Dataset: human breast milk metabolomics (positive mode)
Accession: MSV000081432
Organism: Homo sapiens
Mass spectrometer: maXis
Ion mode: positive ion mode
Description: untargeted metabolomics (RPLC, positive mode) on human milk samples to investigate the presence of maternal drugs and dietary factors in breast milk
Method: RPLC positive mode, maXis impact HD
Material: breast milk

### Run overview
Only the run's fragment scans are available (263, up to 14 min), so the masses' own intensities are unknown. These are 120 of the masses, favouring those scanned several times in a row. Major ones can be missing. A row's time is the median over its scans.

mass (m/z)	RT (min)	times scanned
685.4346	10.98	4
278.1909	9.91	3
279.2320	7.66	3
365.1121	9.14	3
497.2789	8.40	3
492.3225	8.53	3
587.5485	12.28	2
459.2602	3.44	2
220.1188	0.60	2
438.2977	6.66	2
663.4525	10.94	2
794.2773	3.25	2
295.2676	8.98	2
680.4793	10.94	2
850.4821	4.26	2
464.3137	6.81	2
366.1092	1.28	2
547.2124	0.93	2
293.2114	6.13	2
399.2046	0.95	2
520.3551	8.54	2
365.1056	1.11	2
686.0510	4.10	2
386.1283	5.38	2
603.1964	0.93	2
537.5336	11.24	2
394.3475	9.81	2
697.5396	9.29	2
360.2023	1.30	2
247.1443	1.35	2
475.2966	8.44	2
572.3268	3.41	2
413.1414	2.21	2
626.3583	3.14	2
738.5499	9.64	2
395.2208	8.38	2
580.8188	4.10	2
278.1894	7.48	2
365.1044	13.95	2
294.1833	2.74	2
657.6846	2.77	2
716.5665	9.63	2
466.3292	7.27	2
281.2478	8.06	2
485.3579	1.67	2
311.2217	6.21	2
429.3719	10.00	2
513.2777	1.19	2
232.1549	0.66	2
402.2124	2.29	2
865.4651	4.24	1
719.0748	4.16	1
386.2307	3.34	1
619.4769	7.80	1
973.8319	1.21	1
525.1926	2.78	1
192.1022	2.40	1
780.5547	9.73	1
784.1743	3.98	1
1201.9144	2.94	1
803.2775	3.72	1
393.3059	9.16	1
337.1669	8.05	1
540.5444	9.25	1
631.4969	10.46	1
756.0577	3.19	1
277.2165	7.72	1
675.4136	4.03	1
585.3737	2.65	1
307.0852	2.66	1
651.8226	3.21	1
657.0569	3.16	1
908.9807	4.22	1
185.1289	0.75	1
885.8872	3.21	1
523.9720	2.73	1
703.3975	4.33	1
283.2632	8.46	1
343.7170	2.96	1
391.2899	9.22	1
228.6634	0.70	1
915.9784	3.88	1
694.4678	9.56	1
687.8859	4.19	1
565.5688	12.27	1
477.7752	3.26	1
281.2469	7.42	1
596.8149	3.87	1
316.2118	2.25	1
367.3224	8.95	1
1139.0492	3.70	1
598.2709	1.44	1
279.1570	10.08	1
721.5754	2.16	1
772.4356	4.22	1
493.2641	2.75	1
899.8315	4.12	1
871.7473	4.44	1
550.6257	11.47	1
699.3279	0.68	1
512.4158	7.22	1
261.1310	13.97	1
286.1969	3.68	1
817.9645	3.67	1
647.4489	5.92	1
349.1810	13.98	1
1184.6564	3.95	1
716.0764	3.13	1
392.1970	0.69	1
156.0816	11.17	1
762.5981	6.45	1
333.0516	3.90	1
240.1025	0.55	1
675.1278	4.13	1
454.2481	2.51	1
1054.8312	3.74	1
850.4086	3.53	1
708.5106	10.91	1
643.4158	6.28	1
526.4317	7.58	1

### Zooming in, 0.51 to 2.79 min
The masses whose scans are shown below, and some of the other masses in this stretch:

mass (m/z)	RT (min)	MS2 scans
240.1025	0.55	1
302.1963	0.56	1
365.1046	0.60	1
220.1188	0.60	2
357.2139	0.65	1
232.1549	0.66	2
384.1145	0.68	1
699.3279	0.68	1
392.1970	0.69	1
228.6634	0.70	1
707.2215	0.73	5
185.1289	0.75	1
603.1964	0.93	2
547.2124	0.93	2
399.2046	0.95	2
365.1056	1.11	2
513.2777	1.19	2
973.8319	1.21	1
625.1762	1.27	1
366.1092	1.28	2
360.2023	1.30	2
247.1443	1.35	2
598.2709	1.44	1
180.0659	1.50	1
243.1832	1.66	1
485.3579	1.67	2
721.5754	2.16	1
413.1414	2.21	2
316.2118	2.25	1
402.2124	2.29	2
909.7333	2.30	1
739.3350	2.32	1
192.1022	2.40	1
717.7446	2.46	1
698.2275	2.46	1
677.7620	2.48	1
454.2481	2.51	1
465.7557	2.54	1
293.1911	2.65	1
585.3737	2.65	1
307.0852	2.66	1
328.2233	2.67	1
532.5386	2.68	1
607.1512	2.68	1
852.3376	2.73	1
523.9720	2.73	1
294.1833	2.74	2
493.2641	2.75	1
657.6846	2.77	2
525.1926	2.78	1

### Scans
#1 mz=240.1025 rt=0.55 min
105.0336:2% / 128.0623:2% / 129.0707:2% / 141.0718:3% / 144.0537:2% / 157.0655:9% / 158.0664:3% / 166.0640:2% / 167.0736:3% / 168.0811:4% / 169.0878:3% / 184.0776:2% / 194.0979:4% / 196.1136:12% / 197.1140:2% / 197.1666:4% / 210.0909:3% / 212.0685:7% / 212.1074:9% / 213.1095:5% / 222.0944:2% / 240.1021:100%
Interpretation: Assigned product ions: 212.1074 C14H14NO+, 196.1136 C14H14N+, 168.0811 C12H10N+, 157.0655 C11H9O+. C15H14NO2+; most likely C15H13NO2 as [M+H]+. No structure assigned.

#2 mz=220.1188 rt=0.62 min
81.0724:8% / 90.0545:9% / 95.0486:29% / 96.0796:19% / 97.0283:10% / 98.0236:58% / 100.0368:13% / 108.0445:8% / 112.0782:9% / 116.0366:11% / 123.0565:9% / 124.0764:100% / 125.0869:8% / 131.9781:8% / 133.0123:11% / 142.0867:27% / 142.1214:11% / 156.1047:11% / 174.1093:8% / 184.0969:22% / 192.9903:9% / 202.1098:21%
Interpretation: Peaks explained: 124.0764 C7H10NO+, 98.0236 C4H4NO2+, 95.0486 C6H7O+. Ion formula C9H18NO5+; adduct and structure open. Class: Organooxygen compounds.

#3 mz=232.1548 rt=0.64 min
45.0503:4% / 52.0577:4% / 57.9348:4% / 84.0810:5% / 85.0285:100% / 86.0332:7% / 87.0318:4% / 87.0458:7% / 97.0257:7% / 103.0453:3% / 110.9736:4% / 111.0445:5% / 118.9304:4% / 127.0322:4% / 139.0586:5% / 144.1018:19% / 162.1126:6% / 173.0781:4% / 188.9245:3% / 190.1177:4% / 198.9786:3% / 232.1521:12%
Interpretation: Fragment formulas: 144.1018 C7H14NO2+, 85.0285 C4H5O2+. Ion formula C11H22NO4+; adduct and structure open.

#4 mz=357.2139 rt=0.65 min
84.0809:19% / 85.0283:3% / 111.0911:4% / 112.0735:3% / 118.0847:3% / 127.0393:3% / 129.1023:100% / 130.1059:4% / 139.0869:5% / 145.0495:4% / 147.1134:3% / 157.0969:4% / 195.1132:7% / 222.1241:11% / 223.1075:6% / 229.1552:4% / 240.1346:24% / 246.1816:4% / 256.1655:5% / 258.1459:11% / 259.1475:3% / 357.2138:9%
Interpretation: Fragment formulas: 258.1459 C11H20N3O4+, 240.1346 C11H18N3O3+, 222.1241 C11H16N3O2+, 195.1132 C10H15N2O2+, 129.1023 C6H13N2O+, 84.0809 C5H10N+. Ion formula C16H29N4O5+; adduct and structure open.
Candidates, with the chance of each: 0.17 Glu-Lys-Val, CC(C)C(NC(=O)C(CCCCN)NC(=O)C(N)CCC(=O)O)C(=O)O as [M+H-H2O]+; 0.11 CC(C)C(NC(=O)C(CCCCN)NC(=O)C1CCC(=O)N1)C(=O)O as [M+H]+ (in silico); 0.72 not listed

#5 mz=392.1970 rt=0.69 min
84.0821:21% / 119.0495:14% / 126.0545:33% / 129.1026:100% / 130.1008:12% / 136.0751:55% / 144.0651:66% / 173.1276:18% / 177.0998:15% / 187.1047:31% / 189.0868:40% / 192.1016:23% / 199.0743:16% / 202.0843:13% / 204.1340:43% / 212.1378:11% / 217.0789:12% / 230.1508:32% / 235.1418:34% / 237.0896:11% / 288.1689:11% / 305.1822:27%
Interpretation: Small ions: 84.0821 C5H10N+. Commonly read as 84.0821 (lysine or pipecolate immonium), though other structures fit.

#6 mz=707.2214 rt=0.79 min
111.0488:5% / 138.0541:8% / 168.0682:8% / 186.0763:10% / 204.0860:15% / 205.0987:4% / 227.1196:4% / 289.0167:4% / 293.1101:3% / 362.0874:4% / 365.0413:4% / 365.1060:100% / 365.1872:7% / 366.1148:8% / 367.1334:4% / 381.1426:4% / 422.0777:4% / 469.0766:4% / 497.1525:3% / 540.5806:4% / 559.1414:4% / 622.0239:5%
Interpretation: Tentative composition C24H44NaO22+. This scan alone may not settle the call.

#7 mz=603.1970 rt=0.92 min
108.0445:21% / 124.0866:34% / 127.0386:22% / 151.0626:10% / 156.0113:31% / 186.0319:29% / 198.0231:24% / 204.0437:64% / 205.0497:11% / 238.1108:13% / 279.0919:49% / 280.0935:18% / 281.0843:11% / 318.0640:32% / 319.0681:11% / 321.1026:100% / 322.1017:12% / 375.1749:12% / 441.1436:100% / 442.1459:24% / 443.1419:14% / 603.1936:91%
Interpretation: Fragments: 156.0113 C6H6NO2S+, 124.0866 C6H10N3+. Tentatively Cc1cc(C)nc(NS(=O)(=O)c2ccc(NC3OC(CO)C(OC4OC(CO)C(O)C(O)C4O)C(O)C3O)cc2)n1 or a related isomer (C24H34N4O12S, [M+H]+). Class: Benzene and substituted derivatives.

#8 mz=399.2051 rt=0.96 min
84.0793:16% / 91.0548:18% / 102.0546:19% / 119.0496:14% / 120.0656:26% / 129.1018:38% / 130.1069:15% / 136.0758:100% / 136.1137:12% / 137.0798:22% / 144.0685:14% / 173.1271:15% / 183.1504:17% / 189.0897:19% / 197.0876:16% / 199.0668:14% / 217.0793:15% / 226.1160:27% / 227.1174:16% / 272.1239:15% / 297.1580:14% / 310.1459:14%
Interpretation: Small ions: 136.1137 C9H14N+, 120.0656 C4H10NO3+, 102.0546 C4H8NO2+, 91.0548 C7H7+, 84.0793 C5H10N+. Commonly read as 91.0548 (benzyl or tropylium), 84.0793 (lysine or pipecolate immonium), though other structures fit.

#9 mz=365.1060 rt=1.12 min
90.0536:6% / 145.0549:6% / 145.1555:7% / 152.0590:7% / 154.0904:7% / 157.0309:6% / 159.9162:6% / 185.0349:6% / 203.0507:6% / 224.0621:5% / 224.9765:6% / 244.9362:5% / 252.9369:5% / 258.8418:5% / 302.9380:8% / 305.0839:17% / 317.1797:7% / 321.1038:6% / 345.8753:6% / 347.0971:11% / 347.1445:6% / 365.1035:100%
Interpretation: Tentative composition C12H22NaO11+. This scan alone may not settle the call.

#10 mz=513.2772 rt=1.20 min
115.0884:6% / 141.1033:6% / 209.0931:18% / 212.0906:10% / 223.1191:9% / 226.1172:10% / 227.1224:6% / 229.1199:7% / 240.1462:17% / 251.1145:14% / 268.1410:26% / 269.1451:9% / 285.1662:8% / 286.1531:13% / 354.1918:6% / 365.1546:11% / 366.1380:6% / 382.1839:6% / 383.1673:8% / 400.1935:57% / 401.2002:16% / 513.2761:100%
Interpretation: Small ions: 115.0884 C5H11N2O+.

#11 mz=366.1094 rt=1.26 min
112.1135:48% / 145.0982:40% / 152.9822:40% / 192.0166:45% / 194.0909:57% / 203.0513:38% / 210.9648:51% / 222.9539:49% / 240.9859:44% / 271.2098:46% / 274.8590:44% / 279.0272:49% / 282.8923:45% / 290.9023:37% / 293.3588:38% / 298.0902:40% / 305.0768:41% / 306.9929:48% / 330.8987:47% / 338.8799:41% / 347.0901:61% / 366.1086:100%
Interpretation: Tentative composition C12H22NaO11+. The selected precursor is its M+1 isotope peak.

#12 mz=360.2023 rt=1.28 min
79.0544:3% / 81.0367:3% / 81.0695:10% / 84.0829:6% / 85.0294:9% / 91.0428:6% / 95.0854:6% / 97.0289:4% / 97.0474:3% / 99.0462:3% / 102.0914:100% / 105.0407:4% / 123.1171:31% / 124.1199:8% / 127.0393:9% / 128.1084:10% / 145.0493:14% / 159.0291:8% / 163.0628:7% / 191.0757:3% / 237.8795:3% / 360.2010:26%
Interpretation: Formula candidates: C17H30NO7+ 0.46. Small ions: 85.0294 C4H5O2+.

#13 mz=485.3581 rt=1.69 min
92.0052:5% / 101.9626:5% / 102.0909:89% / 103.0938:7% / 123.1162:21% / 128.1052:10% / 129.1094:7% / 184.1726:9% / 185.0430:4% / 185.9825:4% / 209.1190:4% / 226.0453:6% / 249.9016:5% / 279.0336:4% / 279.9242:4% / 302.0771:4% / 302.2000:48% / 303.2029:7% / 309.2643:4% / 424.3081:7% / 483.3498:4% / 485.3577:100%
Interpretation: Assigned product ions: 302.2000 C15H28NO5+, 102.0909 C5H12NO+. Tentative composition C26H49N2O6+.
Candidates for C26H48N2O6 [M+H]+, with the chance of each: 0.23 CC1(C)CC(OC(=O)CCC(=O)OC2CC(C)(C)N(CCO)C(C)(C)C2)CC(C)(C)N1CCO; 0.11 CCON1C(C)(C)CC(OC(=O)CCC(=O)OC2CC(C)(C)N(OCC)C(C)(C)C2)CC1(C)C; 0.09 CC(O)N1C(C)(C)CC(OC(=O)CCC(=O)OC2CC(C)(C)N(C(C)O)C(C)(C)C2)CC1(C)C; 0.57 not listed

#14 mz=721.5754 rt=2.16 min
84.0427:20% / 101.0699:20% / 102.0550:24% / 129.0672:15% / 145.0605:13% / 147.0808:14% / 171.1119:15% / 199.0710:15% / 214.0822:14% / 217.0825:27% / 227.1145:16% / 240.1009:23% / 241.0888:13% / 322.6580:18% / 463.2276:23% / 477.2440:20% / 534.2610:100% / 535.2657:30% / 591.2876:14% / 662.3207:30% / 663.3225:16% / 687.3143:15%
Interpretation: Small ions: 102.0550 C4H8NO2+, 101.0699 C4H9N2O+.

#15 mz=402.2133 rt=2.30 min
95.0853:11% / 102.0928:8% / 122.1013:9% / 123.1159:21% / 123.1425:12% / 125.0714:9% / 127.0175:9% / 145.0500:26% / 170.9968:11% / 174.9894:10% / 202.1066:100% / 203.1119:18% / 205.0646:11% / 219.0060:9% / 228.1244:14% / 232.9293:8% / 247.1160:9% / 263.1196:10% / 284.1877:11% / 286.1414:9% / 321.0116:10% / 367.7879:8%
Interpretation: C19H32NO8+; most likely C19H31NO8 as [M+H]+. No structure assigned. Class: Carboxylic acids and derivatives. This scan alone may not settle the call.
Candidates for C19H31NO8 [M+H]+, with the chance of each: 0.20 CC1(C)CC(OC(=O)CCC(=O)O)CC(C)(C)N1CCOC(=O)CCC(=O)O (in silico); 0.80 not listed

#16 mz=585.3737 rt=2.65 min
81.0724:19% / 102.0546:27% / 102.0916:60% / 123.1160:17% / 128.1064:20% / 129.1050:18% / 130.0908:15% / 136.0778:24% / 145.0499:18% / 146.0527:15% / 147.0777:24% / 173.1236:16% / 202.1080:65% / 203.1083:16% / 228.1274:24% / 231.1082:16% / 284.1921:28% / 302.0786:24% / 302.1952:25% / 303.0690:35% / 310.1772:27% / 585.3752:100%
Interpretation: Tentative composition C30H53N2O9+. This scan alone may not settle the call.

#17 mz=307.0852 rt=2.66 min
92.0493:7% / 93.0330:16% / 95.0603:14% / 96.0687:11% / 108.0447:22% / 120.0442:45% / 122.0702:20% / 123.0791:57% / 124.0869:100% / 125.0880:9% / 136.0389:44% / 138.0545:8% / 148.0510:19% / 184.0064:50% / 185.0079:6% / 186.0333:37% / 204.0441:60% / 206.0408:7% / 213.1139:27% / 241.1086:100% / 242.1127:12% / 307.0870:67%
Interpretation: Peaks explained: 241.1086 C13H13N4O+, 204.0441 C6H10N3O3S+, 184.0064 C7H6NO3S+, 124.0869 C6H10N3+. [M+H]+ of C13H14N4O3S, probably Cc1cc(C)nc(NS(=O)(=O)c2ccc(NC=O)cc2)n1. Class: Benzene and substituted derivatives.
Candidates for C13H14N4O3S [M+H]+, with the chance of each: 0.71 Cc1cc(C)nc(NS(=O)(=O)c2ccc(NC=O)cc2)n1; 0.29 not listed

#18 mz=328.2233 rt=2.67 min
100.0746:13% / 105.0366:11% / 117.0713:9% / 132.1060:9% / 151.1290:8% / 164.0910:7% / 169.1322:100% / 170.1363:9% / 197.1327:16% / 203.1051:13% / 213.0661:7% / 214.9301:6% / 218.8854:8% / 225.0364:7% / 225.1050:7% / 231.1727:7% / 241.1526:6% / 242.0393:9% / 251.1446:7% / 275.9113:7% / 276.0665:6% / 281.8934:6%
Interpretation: Fragment formulas: 197.1327 C15H17+, 169.1322 C9H17N2O+, 100.0746 C5H10NO+. Tentative composition C16H30N3O4+.
Candidates for C16H29N3O4 [M+H]+, with the chance of each: 0.20 Pro-Val-Ile, CCC(C)C(NC(=O)C(NC(=O)C1CCCN1)C(C)C)C(=O)O; 0.80 not listed

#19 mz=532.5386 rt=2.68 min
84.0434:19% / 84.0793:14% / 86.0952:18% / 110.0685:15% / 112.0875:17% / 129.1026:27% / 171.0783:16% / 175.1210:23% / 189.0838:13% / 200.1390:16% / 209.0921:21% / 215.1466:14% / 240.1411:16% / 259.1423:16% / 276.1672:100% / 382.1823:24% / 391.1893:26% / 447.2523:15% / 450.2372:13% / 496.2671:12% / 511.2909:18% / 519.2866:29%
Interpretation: Small ions: 86.0952 C5H12N+, 84.0793 C5H10N+. Commonly read as 86.0952 (leucine or isoleucine immonium), though other structures fit.

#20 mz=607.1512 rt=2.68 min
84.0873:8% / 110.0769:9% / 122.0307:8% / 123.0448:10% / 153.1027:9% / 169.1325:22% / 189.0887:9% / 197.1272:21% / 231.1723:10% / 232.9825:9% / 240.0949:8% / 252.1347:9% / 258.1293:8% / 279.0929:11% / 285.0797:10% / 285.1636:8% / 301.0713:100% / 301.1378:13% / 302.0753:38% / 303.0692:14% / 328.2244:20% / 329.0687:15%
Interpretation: Unknown.

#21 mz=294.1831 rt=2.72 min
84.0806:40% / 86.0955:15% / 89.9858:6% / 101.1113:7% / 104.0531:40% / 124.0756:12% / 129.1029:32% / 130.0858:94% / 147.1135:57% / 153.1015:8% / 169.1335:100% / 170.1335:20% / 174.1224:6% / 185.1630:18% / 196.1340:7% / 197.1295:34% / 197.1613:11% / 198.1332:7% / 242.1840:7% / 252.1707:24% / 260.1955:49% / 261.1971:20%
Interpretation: Losses from the precursor: H2S to 260.1955, C2H2O to 252.1707. Small ions: 174.1224 C7H16N3O2+, 86.0955 C5H12N+, 84.0806 C5H10N+. Commonly read as 86.0955 (leucine or isoleucine immonium), 84.0806 (lysine or pipecolate immonium), though other structures fit.

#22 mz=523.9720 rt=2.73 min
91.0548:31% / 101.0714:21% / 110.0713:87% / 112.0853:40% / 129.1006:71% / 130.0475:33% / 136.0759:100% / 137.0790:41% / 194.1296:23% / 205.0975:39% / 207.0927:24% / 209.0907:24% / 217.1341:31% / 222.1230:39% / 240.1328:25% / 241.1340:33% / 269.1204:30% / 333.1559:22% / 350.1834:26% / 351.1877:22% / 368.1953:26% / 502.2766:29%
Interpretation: Small ions: 101.0714 C4H9N2O+, 91.0548 C7H7+. Commonly read as 91.0548 (benzyl or tropylium), though other structures fit.

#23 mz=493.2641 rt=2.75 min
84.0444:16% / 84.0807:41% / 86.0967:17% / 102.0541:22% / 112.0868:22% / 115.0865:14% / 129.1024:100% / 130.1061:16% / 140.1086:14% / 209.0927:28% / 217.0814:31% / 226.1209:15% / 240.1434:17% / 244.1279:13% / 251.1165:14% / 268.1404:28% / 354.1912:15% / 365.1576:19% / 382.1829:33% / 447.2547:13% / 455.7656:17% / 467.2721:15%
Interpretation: Small ions: 140.1086 C8H14NO+, 115.0865 C5H11N2O+, 102.0541 C4H8NO2+, 86.0967 C5H12N+, 84.0807 C5H10N+. Commonly read as 86.0967 (leucine or isoleucine immonium), 84.0807 (lysine or pipecolate immonium), though other structures fit.

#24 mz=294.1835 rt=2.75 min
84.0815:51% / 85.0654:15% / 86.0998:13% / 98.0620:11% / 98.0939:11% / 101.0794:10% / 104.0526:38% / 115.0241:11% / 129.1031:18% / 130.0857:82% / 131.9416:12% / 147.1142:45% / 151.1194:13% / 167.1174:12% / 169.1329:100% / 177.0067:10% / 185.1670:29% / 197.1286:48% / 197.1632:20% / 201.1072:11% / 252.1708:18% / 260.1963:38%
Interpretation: Losses from the precursor: H2S to 260.1963. Small ions: 84.0815 C5H10N+. Commonly read as 84.0815 (lysine or pipecolate immonium), though other structures fit.

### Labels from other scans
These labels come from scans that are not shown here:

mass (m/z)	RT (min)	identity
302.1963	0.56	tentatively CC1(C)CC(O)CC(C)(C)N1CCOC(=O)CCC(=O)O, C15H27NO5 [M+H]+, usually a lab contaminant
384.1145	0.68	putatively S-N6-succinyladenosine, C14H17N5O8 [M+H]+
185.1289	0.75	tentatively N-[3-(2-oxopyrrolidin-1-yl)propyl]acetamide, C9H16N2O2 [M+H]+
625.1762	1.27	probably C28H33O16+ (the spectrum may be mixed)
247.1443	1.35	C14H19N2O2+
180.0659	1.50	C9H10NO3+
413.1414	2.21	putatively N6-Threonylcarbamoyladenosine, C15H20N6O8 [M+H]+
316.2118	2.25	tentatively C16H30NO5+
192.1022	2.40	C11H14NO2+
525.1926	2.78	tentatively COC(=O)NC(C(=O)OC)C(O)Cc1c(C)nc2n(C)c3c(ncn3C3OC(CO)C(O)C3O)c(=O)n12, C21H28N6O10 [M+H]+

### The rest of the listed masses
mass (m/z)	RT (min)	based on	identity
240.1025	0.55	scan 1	probably C15H13NO2 [M+H]+
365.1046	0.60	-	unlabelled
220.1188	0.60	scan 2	C9H18NO5+
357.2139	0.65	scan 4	C16H29N4O5+
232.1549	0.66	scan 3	C11H22NO4+
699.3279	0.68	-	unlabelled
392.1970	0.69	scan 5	unlabelled
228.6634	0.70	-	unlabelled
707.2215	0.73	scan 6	tentatively C24H44NaO22+
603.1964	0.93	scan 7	tentatively Cc1cc(C)nc(NS(=O)(=O)c2ccc(NC3OC(CO)C(OC4OC(CO)C(O)C(O)C4O)C(O)C3O)cc2)n1 or an isomer, C24H34N4O12S [M+H]+
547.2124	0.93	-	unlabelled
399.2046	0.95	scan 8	unlabelled
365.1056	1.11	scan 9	tentatively C12H22NaO11+
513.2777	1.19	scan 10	unlabelled
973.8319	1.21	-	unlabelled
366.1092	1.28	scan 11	perhaps an isotope peak of C12H22NaO11+
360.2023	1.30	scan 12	unlabelled
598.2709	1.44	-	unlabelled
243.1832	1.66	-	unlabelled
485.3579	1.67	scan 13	tentatively C26H49N2O6+
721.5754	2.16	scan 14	unlabelled
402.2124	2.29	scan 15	probably C19H31NO8 [M+H]+
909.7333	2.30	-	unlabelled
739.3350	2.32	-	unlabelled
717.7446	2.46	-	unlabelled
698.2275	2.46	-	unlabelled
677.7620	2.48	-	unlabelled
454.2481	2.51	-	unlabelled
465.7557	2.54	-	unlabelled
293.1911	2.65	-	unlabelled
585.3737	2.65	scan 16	tentatively C30H53N2O9+
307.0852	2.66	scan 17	likely Cc1cc(C)nc(NS(=O)(=O)c2ccc(NC=O)cc2)n1, C13H14N4O3S [M+H]+
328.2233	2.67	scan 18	tentatively C16H30N3O4+
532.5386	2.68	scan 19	unlabelled
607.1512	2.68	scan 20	unlabelled
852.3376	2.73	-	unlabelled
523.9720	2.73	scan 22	unlabelled
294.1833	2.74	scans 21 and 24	unlabelled
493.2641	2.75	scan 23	unlabelled
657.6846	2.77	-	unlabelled